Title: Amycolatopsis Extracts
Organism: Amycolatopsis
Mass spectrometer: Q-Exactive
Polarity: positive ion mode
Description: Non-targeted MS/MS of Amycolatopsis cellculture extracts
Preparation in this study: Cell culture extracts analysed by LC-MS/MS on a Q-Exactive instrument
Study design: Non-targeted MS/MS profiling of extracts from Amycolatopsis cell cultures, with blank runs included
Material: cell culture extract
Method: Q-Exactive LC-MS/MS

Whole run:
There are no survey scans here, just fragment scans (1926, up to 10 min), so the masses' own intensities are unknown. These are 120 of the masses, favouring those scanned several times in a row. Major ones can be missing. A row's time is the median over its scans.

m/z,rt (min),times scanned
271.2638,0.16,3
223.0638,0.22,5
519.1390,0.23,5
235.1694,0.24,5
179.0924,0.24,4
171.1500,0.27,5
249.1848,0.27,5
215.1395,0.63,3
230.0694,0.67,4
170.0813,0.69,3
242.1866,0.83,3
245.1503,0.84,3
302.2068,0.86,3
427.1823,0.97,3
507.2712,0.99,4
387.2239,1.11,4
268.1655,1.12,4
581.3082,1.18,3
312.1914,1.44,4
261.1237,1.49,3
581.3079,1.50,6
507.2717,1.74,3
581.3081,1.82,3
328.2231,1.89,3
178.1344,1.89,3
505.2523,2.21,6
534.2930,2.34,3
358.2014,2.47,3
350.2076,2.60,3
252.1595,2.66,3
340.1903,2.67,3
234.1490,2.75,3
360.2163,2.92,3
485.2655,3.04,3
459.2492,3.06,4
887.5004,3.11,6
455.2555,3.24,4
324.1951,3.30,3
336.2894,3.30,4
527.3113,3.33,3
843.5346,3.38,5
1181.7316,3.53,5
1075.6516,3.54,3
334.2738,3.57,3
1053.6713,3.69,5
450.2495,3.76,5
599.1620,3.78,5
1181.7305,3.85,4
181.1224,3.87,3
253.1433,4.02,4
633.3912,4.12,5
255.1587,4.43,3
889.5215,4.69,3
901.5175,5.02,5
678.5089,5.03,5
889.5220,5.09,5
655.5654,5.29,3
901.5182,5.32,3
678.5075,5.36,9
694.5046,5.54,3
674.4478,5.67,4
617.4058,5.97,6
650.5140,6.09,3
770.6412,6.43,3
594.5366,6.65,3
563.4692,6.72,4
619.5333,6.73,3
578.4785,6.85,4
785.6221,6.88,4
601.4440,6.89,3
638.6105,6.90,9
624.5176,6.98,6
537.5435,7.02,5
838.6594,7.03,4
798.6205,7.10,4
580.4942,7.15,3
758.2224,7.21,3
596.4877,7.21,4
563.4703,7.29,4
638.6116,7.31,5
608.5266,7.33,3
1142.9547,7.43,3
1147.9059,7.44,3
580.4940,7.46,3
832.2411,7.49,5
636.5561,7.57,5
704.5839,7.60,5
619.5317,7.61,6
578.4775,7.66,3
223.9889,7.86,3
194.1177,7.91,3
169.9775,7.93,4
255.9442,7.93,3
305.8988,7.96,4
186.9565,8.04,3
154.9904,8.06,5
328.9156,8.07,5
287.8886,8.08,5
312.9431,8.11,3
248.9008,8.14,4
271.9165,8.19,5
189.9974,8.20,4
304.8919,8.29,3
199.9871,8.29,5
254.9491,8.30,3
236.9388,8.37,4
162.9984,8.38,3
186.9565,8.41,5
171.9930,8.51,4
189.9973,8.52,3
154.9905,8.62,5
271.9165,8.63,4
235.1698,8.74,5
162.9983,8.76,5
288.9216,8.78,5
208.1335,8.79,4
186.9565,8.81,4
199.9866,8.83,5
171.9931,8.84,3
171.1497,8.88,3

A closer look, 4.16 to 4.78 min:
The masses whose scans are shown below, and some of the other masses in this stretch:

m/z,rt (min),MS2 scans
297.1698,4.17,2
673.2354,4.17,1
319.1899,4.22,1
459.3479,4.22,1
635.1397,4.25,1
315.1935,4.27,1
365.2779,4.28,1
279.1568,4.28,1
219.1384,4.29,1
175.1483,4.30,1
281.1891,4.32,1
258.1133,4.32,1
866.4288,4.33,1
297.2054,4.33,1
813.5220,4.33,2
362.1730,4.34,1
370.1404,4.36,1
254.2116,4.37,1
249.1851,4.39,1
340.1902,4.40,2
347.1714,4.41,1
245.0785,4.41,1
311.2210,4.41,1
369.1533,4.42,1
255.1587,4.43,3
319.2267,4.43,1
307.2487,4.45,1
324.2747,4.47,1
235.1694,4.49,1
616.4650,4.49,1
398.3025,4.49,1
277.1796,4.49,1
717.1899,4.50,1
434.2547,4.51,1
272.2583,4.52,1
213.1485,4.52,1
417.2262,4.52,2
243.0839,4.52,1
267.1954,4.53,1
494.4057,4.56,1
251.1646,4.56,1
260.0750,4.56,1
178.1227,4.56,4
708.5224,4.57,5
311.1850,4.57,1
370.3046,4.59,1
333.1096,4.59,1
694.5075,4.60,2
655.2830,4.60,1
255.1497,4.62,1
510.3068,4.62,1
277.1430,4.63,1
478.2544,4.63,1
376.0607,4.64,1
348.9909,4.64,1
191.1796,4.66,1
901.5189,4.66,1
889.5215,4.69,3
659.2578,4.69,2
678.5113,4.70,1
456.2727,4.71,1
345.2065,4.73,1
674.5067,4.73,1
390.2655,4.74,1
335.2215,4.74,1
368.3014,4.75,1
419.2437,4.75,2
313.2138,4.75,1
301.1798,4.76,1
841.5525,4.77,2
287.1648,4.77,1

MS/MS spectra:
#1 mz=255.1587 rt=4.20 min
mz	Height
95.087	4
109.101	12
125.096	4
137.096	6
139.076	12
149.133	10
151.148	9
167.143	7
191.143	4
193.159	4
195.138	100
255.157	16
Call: Ion formula C14H23O4+; adduct and structure open. (p = 0.99).
Peaks: 109.101 = C8H13+; 125.096 = C8H13O+; 137.096 = C9H13O+; 139.076 = C8H11O2+; 149.133 = C11H17+; 151.148 = C11H19+; 167.143 = C11H19O+ loss of C3H4O3; 191.143 = C13H19O+ loss of CH2O2 + H2O; 195.138 = C12H19O2+ loss of C2H4O2; 255.157 = precursor

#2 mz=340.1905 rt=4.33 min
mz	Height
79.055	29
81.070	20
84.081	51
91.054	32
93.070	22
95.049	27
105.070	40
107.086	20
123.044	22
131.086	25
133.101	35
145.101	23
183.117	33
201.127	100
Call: Ranked ion formulas (unconfirmed): C21H26NO3+, score 0.83. The first would be C21H25NO3 as [M+H]+. If C21H26NO3+: fragment formulas: 201.127 C14H17O+, 183.117 C14H15+, 145.101 C11H13+, 133.101 C10H13+, 131.086 C10H11+, 123.044 C7H7O2+, 107.086 C8H11+, 105.070 C8H9+, 95.049 C6H7O+, 93.070 C7H9+, 91.054 C7H7+, 84.081 C5H10N+, 81.070 C6H9+, 79.055 C6H7+.

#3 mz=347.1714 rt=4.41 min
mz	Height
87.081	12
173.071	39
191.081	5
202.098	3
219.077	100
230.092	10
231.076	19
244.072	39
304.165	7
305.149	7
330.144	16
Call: Tentative composition C17H23N4O4+. (p = 0.64).
Peaks: 87.081 = C5H11O+; 173.071 = C10H9N2O+; 191.081 = C10H11N2O2+; 219.077 = C11H11N2O3+; 230.092 = C12H12N3O2+; 231.076 = C12H11N2O3+; 244.072 = C12H10N3O3+; 304.165 = C16H22N3O3+ loss of HNCO; 305.149 = C16H21N2O4+ loss of CH2N2; 330.144 = C17H20N3O4+ loss of NH3

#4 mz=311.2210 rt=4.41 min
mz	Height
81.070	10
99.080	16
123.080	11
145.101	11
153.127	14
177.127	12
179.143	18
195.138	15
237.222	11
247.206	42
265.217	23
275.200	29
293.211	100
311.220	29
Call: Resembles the [M+H]+ spectrum of FA 18:2;O (m/z 297.2424); the precursor differs by +O -H2. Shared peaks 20, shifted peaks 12. Ion C18H31O4+, neutral C18H30O4. The link is tentative.
Peaks: 81.070 = C6H9+; 99.080 = C6H11O+; 123.080 = C8H11O+; 145.101 = C11H13+; 153.127 = C10H17O+; 177.127 = C12H17O+; 179.143 = C12H19O+; 195.138 = C12H19O2+; 247.206 = C17H27O+ loss of CH2O2 + H2O; 265.217 = C17H29O2+ loss of CH2O2; 275.200 = C18H27O2+ loss of 2 H2O; 293.211 = C18H29O3+ loss of H2O; 311.220 = precursor

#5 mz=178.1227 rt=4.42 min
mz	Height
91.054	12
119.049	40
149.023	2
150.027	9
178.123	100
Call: Ion formula C11H16NO+; adduct and structure open. (p = 1.00).
Chance of each structure for C11H16NO [M]+: trimethyl(phenacyl)azanium, C[N+](C)(C)CC(=O)c1ccccc1 31%; not listed 69%
Peaks: 91.054 = C7H7+ loss of C4H9NO; 119.049 = C8H7O+ loss of C3H9N; 178.123 = precursor

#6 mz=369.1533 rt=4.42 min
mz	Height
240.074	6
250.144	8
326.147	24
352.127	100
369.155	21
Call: Mass differences fit NH3 to 352.127, HNCO to 326.147. Ranked ion formulas (unconfirmed): C17H22N4NaO4+, score 0.52; C12H26N4O7P+, score 0.20. The first would be C17H22N4O4 as [M+Na]+. If C17H22N4NaO4+: assigned ions: 352.127 C17H19N3NaO4+, 326.147 C16H21N3NaO3+, 250.144 C14H20NO3+, 240.074 C11H11N3NaO2+.

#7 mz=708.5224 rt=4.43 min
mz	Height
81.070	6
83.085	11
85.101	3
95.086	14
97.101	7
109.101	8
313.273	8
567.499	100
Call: Ion formula C37H75NO9P+; adduct and structure open. (p = 0.96).
Peaks: 81.070 = C6H9+; 83.085 = C6H11+; 95.086 = C7H11+; 97.101 = C7H13+; 109.101 = C8H13+; 313.273 = C19H37O3+; 567.499 = C35H67O5+

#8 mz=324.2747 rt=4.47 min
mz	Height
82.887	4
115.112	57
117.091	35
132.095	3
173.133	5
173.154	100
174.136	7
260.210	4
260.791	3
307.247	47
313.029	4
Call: C16H38NO5+; most likely C16H34O5 as [M+NH4]+. No structure assigned. (p = 0.98).
Chance of each structure for C16H34O5 [M+NH4]+: CCCCOCC(C)OCC(C)OCC(C)OCC(C)O 45%; 3-[3-[3-(3-butoxypropoxy)propoxy]propoxy]propan-1-ol, CCCCOCCCOCCCOCCCOCCCO 16%; 2-[2-[2-(2-butoxypropoxy)propoxy]propoxy]propan-1-ol, CCCCOC(C)COC(C)COC(C)COC(C)CO 4%; not listed 35%
Peaks: 115.112 = C7H15O+; 117.091 = C6H13O2+; 173.133 = C13H17+; 173.154 = C10H21O2+; 307.247 = C16H35O5+ loss of NH3

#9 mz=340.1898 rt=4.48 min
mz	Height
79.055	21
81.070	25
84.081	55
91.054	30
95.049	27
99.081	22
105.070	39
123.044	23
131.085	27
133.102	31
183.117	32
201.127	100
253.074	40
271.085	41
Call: Fragments with one fitting formula: 133.102 C10H13+, 131.085 C10H11+, 105.070 C8H9+, 91.054 C7H7+, 84.081 C5H10N+, 81.070 C6H9+, 79.055 C6H7+. Possible markers: 91.054 (benzyl or tropylium), 84.081 (lysine or pipecolate immonium).

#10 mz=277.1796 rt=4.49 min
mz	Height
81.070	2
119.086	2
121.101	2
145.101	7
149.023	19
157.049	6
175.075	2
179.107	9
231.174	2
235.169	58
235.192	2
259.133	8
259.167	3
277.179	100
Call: Ion formula C17H25O3+; adduct and structure open. (p = 0.99).
Peaks: 145.101 = C11H13+; 149.023 = C8H5O3+; 179.107 = C11H15O2+ loss of C6H10O; 235.169 = C15H23O2+ loss of C2H2O; 277.179 = precursor

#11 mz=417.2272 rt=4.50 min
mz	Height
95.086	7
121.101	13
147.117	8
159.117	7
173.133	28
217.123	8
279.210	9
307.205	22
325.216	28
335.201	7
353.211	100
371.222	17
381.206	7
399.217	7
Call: Ion formula C24H33O6+; adduct and structure open. (p = 1.00).
Peaks: 95.086 = C7H11+; 121.101 = C9H13+; 147.117 = C11H15+; 159.117 = C12H15+; 173.133 = C13H17+; 217.123 = C14H17O2+; 279.210 = C21H27+; 307.205 = C22H27O+; 325.216 = C22H29O2+ loss of C2H4O4; 335.201 = C23H27O2+; 353.211 = C23H29O3+ loss of CH2O2 + H2O; 371.222 = C23H31O4+ loss of CH2O2; 381.206 = C24H29O4+ loss of 2 H2O; 399.217 = C24H31O5+ loss of H2O

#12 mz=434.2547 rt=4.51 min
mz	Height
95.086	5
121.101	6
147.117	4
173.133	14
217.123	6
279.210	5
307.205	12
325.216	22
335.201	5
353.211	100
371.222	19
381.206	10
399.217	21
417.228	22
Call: C24H36NO6+; most likely C24H32O6 as [M+NH4]+. No structure assigned. (p = 0.99).
Chance of each structure for C24H32O6 [M+NH4]+: Okilactomycin, C=C1C(=O)C2(C)C(=O)OC34CC(C)C(C(=O)O)=CC3CCCC(C)CC(C)C1OC24 10%; not listed 90%
Peaks: 95.086 = C7H11+; 121.101 = C9H13+; 147.117 = C11H15+; 173.133 = C13H17+; 217.123 = C14H17O2+; 279.210 = C21H27+; 307.205 = C22H27O+; 325.216 = C22H29O2+; 335.201 = C23H27O2+; 353.211 = C23H29O3+; 371.222 = C23H31O4+ loss of CH5NO2; 381.206 = C24H29O4+ loss of 2 H2O + NH3; 399.217 = C24H31O5+ loss of H2O + NH3; 417.228 = C24H33O6+ loss of NH3

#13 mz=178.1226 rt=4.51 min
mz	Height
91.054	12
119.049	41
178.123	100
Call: Ion formula C11H16NO+; adduct and structure open. (p = 1.00).
Peaks: 91.054 = C7H7+ loss of C4H9NO; 119.049 = C8H7O+ loss of C3H9N; 178.123 = precursor

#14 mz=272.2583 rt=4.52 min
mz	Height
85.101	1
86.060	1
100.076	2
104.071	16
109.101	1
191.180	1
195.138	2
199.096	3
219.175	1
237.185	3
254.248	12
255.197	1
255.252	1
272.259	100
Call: C16H34NO2+; most likely C16H33NO2 as [M+H]+. No structure assigned. (p = 0.76).
Peaks: 85.101 = C6H13+; 100.076 = C5H10NO+; 104.071 = C4H10NO2+; 109.101 = C8H13+; 191.180 = C14H23+; 254.248 = C16H32NO+ loss of H2O; 272.259 = precursor

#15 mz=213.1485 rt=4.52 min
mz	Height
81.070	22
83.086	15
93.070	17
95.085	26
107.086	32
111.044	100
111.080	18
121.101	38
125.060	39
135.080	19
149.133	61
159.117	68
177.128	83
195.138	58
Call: C12H21O3+; most likely C12H20O3 as [M+H]+. No structure assigned. (p = 0.84).
Peaks: 81.070 = C6H9+; 83.086 = C6H11+; 93.070 = C7H9+; 95.085 = C7H11+; 107.086 = C8H11+; 111.044 = C6H7O2+; 111.080 = C7H11O+; 121.101 = C9H13+ loss of C3H8O3; 125.060 = C7H9O2+ loss of C5H12O; 135.080 = C9H11O+; 149.133 = C11H17+ loss of CH2O2 + H2O; 159.117 = C12H15+ loss of 3 H2O; 177.128 = C12H17O+ loss of 2 H2O; 195.138 = C12H19O2+ loss of H2O

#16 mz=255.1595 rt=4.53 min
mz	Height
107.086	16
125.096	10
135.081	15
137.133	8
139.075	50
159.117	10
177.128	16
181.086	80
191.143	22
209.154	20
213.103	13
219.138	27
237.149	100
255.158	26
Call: Ion formula C14H23O4+; adduct and structure open. (p = 0.99).
Peaks: 107.086 = C8H11+; 125.096 = C8H13O+; 135.081 = C9H11O+; 137.133 = C10H17+; 139.075 = C8H11O2+; 159.117 = C12H15+; 177.128 = C12H17O+ loss of C2H6O3; 181.086 = C10H13O3+ loss of C4H10O; 191.143 = C13H19O+ loss of CH2O2 + H2O; 209.154 = C13H21O2+ loss of CH2O2; 219.138 = C14H19O2+ loss of 2 H2O; 237.149 = C14H21O3+ loss of H2O; 255.158 = precursor

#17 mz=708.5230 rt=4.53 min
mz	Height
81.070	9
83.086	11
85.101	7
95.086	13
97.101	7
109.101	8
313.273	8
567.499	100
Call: Ion formula C37H75NO9P+; adduct and structure open. (p = 0.96).
Peaks: 81.070 = C6H9+; 83.086 = C6H11+; 85.101 = C6H13+; 95.086 = C7H11+; 97.101 = C7H13+; 109.101 = C8H13+; 313.273 = C19H37O3+; 567.499 = C35H67O5+

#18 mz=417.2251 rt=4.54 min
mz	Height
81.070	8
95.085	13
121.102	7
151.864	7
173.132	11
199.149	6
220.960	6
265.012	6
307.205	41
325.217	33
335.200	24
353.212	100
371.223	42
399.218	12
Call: C24H33O6+; most likely C24H32O6 as [M+H]+. No structure assigned. (p = 0.88).
Chance of each structure for C24H32O6 [M+H]+: Okilactomycin, C=C1C(=O)C2(C)C(=O)OC34CC(C)C(C(=O)O)=CC3CCCC(C)CC(C)C1OC24 37%; CC1CCCC2C=C(C(=O)O)C(C)CC23OC(=O)C2(C)C(=O)C(=O)C(CC23)C(C)C1 3%; not listed 60%
Peaks: 81.070 = C6H9+; 95.085 = C7H11+; 121.102 = C9H13+; 173.132 = C13H17+; 199.149 = C15H19+; 307.205 = C22H27O+; 325.217 = C22H29O2+ loss of C2H4O4; 335.200 = C23H27O2+; 353.212 = C23H29O3+ loss of CH2O2 + H2O; 371.223 = C23H31O4+ loss of CH2O2; 399.218 = C24H31O5+ loss of H2O

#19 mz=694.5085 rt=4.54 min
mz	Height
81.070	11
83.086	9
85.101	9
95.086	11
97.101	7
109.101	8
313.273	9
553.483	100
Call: Fragments with one fitting formula: 109.101 C8H13+, 97.101 C7H13+, 95.086 C7H11+, 85.101 C6H13+, 83.086 C6H11+, 81.070 C6H9+. Ranked ion formulas (unconfirmed): C36H72NO11+, score 0.10.

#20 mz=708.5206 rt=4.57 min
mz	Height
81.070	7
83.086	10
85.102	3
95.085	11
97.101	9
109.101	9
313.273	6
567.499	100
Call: Ion formula C37H75NO9P+; adduct and structure open. (p = 0.96).
Peaks: 81.070 = C6H9+; 83.086 = C6H11+; 95.085 = C7H11+; 97.101 = C7H13+; 109.101 = C8H13+; 313.273 = C19H37O3+; 567.499 = C35H67O5+

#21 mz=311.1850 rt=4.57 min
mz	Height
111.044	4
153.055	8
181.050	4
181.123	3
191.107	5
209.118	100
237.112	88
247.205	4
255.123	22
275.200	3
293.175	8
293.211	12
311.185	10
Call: C17H27O5+; most likely C17H26O5 as [M+H]+. No structure assigned. (p = 0.83).
Peaks: 111.044 = C6H7O2+; 153.055 = C8H9O3+; 181.050 = C9H9O4+; 191.107 = C12H15O2+; 209.118 = C12H17O3+; 237.112 = C13H17O4+ loss of C4H10O; 255.123 = C13H19O5+ loss of C4H8; 293.175 = C17H25O4+ loss of H2O; 311.185 = precursor

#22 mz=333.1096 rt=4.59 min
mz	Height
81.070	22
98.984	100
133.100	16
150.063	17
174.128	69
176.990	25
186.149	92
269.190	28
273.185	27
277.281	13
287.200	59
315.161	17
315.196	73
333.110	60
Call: Fragments with one fitting formula: 174.128 C12H16N+, 81.070 C6H9+.

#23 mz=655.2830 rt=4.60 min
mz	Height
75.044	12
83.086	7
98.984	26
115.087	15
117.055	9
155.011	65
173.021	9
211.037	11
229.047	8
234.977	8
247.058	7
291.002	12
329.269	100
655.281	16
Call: Fragments with one fitting formula: 117.055 C5H9O3+, 115.087 C5H11N2O+, 83.086 C6H11+, 75.044 C3H7O2+.

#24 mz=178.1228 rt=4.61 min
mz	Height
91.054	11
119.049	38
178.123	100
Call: Ion formula C11H16NO+; adduct and structure open. (p = 1.00).
Chance of each structure for C11H16NO [M]+: trimethyl(phenacyl)azanium, C[N+](C)(C)CC(=O)c1ccccc1 15%; (2-formylphenyl)methyl-trimethylazanium, C[N+](C)(C)Cc1ccccc1C=O 5%; not listed 80%
Peaks: 91.054 = C7H7+ loss of C4H9NO; 119.049 = C8H7O+ loss of C3H9N; 178.123 = precursor

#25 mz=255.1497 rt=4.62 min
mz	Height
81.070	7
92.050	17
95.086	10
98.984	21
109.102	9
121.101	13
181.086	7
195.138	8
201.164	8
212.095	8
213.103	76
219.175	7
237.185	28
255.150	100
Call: Mass differences fit C3H6 to 213.103. Fragments with one fitting formula: 121.101 C9H13+, 109.102 C8H13+, 95.086 C7H11+, 92.050 C6H6N+, 81.070 C6H9+.

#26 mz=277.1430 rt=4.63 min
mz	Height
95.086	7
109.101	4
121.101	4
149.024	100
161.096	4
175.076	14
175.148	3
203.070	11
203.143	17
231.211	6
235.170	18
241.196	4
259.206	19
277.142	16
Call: C16H21O4+; most likely C16H20O4 as [M+H]+. No structure assigned. (p = 0.84).
Peaks: 95.086 = C7H11+; 109.101 = C8H13+; 121.101 = C9H13+; 149.024 = C8H5O3+; 175.076 = C11H11O2+; 203.070 = C12H11O3+ loss of C4H10O; 203.143 = C14H19O+ loss of C2H2O3; 277.142 = precursor

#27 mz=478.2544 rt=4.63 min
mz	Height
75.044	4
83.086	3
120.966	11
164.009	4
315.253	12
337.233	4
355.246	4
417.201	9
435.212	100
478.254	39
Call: Tentatively the lipid LPE 15:0;O (C20H42NO8P, [M+Na]+). (p = 0.83).
Peaks: 315.253 = C18H35O4+; 417.201 = C18H35NaO7P+ loss of C2H7NO; 435.212 = C18H37NaO8P+ loss of C2H5N; 478.254 = precursor

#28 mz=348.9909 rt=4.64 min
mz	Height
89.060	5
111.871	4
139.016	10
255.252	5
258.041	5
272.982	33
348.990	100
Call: Likely Tris(1-chloro-2-propyl)phosphate, CC(CCl)OP(=O)(OC(C)CCl)OC(C)CCl (C9H18Cl3O4P, [M+Na]+). (p = 0.76).
Chance of each structure for C9H18Cl3O4P [M+Na]+: Tris(1-chloro-2-propyl)phosphate, CC(CCl)OP(=O)(OC(C)CCl)OC(C)CCl 76%; not listed 24%

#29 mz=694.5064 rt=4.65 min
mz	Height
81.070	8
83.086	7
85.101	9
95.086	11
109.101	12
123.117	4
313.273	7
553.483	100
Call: Ion formula C36H73NO9P+; adduct and structure open. (p = 0.99).
Peaks: 81.070 = C6H9+; 83.086 = C6H11+; 85.101 = C6H13+; 95.086 = C7H11+; 109.101 = C8H13+; 313.273 = C19H37O3+; 553.483 = C34H65O5+

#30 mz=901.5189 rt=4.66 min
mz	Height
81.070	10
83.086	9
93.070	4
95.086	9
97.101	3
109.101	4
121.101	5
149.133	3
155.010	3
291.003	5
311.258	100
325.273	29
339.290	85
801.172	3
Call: C43H83O15P2+; most likely C43H82O15P2 as [M+H]+. No structure assigned. (p = 0.83).
Chance of each structure for C43H82O15P2 [M+H]+: CCCCCCC=CCCCCCCCC(=O)OCC(O)COP(=O)(O)OCC(O)COP(=O)(O)OCC(O)COC(=O)CCCCCCCC=CCCCCCCCC 22%; not listed 78%
Peaks: 81.070 = C6H9+; 83.086 = C6H11+; 95.086 = C7H11+; 121.101 = C9H13+; 291.003 = C6H13O9P2+; 311.258 = C19H35O3+; 325.273 = C20H37O3+; 339.290 = C21H39O3+

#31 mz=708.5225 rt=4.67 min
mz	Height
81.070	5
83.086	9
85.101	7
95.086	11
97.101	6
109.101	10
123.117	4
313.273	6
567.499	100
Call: Ion formula C37H75NO9P+; adduct and structure open. (p = 0.96).
Peaks: 81.070 = C6H9+; 83.086 = C6H11+; 85.101 = C6H13+; 95.086 = C7H11+; 97.101 = C7H13+; 109.101 = C8H13+; 123.117 = C9H15+; 313.273 = C19H37O3+; 567.499 = C35H67O5+

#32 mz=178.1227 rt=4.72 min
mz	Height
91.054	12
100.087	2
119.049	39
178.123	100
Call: Ion formula C11H16NO+; adduct and structure open. (p = 1.00).
Peaks: 91.054 = C7H7+ loss of C4H9NO; 119.049 = C8H7O+ loss of C3H9N; 178.123 = precursor

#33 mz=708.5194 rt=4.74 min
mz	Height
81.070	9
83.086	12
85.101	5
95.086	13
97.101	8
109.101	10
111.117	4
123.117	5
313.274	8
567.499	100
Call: Ion formula C37H75NO9P+; adduct and structure open. (p = 0.96).
Peaks: 81.070 = C6H9+; 83.086 = C6H11+; 85.101 = C6H13+; 95.086 = C7H11+; 97.101 = C7H13+; 109.101 = C8H13+; 123.117 = C9H15+; 313.274 = C19H37O3+; 567.499 = C35H67O5+

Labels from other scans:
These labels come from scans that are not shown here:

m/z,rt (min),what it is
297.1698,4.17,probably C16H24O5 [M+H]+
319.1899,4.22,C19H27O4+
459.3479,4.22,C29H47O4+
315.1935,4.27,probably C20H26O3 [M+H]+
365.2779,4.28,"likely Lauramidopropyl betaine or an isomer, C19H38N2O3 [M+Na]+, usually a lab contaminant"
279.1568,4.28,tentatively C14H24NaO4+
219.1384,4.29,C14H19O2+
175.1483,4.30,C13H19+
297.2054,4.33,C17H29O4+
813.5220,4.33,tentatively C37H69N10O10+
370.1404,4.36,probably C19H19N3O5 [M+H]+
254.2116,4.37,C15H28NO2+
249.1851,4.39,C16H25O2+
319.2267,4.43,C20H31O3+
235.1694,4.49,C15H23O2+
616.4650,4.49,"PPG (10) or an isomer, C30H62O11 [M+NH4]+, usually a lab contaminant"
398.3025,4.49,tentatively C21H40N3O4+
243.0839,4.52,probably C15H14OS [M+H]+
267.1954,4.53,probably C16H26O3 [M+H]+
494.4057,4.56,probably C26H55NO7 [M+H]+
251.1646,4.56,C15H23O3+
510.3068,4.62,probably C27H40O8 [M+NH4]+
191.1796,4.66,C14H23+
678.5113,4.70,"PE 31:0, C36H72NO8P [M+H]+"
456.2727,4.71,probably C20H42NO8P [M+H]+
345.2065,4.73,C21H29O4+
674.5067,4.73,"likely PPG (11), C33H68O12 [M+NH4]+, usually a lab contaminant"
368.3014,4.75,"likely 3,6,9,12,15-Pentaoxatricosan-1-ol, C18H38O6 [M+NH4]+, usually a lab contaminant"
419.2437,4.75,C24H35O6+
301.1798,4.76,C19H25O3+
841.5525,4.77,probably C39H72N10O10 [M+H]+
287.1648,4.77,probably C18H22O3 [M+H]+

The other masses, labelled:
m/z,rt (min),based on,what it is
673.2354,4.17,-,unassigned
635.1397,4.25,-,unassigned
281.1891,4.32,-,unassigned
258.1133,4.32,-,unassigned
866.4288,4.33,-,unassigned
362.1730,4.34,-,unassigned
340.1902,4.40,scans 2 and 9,unassigned
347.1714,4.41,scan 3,tentatively C17H23N4O4+
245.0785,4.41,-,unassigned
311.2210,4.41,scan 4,probably C18H30O4 [M+H]+
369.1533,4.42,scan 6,unassigned
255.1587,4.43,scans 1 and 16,C14H23O4+
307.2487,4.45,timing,probably [M+H]+ of the molecule that gives 324.2747 (C16H34O5)
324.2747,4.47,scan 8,probably C16H34O5 [M+NH4]+
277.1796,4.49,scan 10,C17H25O3+
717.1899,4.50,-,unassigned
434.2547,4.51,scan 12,probably C24H32O6 [M+NH4]+
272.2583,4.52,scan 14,probably C16H33NO2 [M+H]+
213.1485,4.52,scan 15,probably C12H20O3 [M+H]+
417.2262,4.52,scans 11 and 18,probably C24H32O6 [M+H]+
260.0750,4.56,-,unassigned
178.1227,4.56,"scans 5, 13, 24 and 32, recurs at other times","C11H16NO+ (perhaps background, or a peak's tail)"
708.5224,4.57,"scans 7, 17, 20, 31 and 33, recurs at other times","C37H75NO9P+ (perhaps background, or a peak's tail)"
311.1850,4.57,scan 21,probably C17H26O5 [M+H]+
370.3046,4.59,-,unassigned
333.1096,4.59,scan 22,unassigned
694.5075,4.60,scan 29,C36H73NO9P+
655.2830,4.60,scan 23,unassigned
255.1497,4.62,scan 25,unassigned
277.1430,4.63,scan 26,probably C16H20O4 [M+H]+
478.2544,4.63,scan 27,"tentatively LPE 15:0;O, C20H42NO8P [M+Na]+"
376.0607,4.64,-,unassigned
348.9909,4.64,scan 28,"likely Tris(1-chloro-2-propyl)phosphate, C9H18Cl3O4P [M+Na]+, usually a lab contaminant"
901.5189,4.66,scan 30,probably C43H82O15P2 [M+H]+
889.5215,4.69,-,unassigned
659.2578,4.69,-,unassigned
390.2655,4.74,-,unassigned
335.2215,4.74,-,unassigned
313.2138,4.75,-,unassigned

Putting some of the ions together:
- At 4.47 min, 2 masses probably come from one molecule, C16H34O5: 324.2747 [M+NH4]+ and 307.2487 [M+H]+.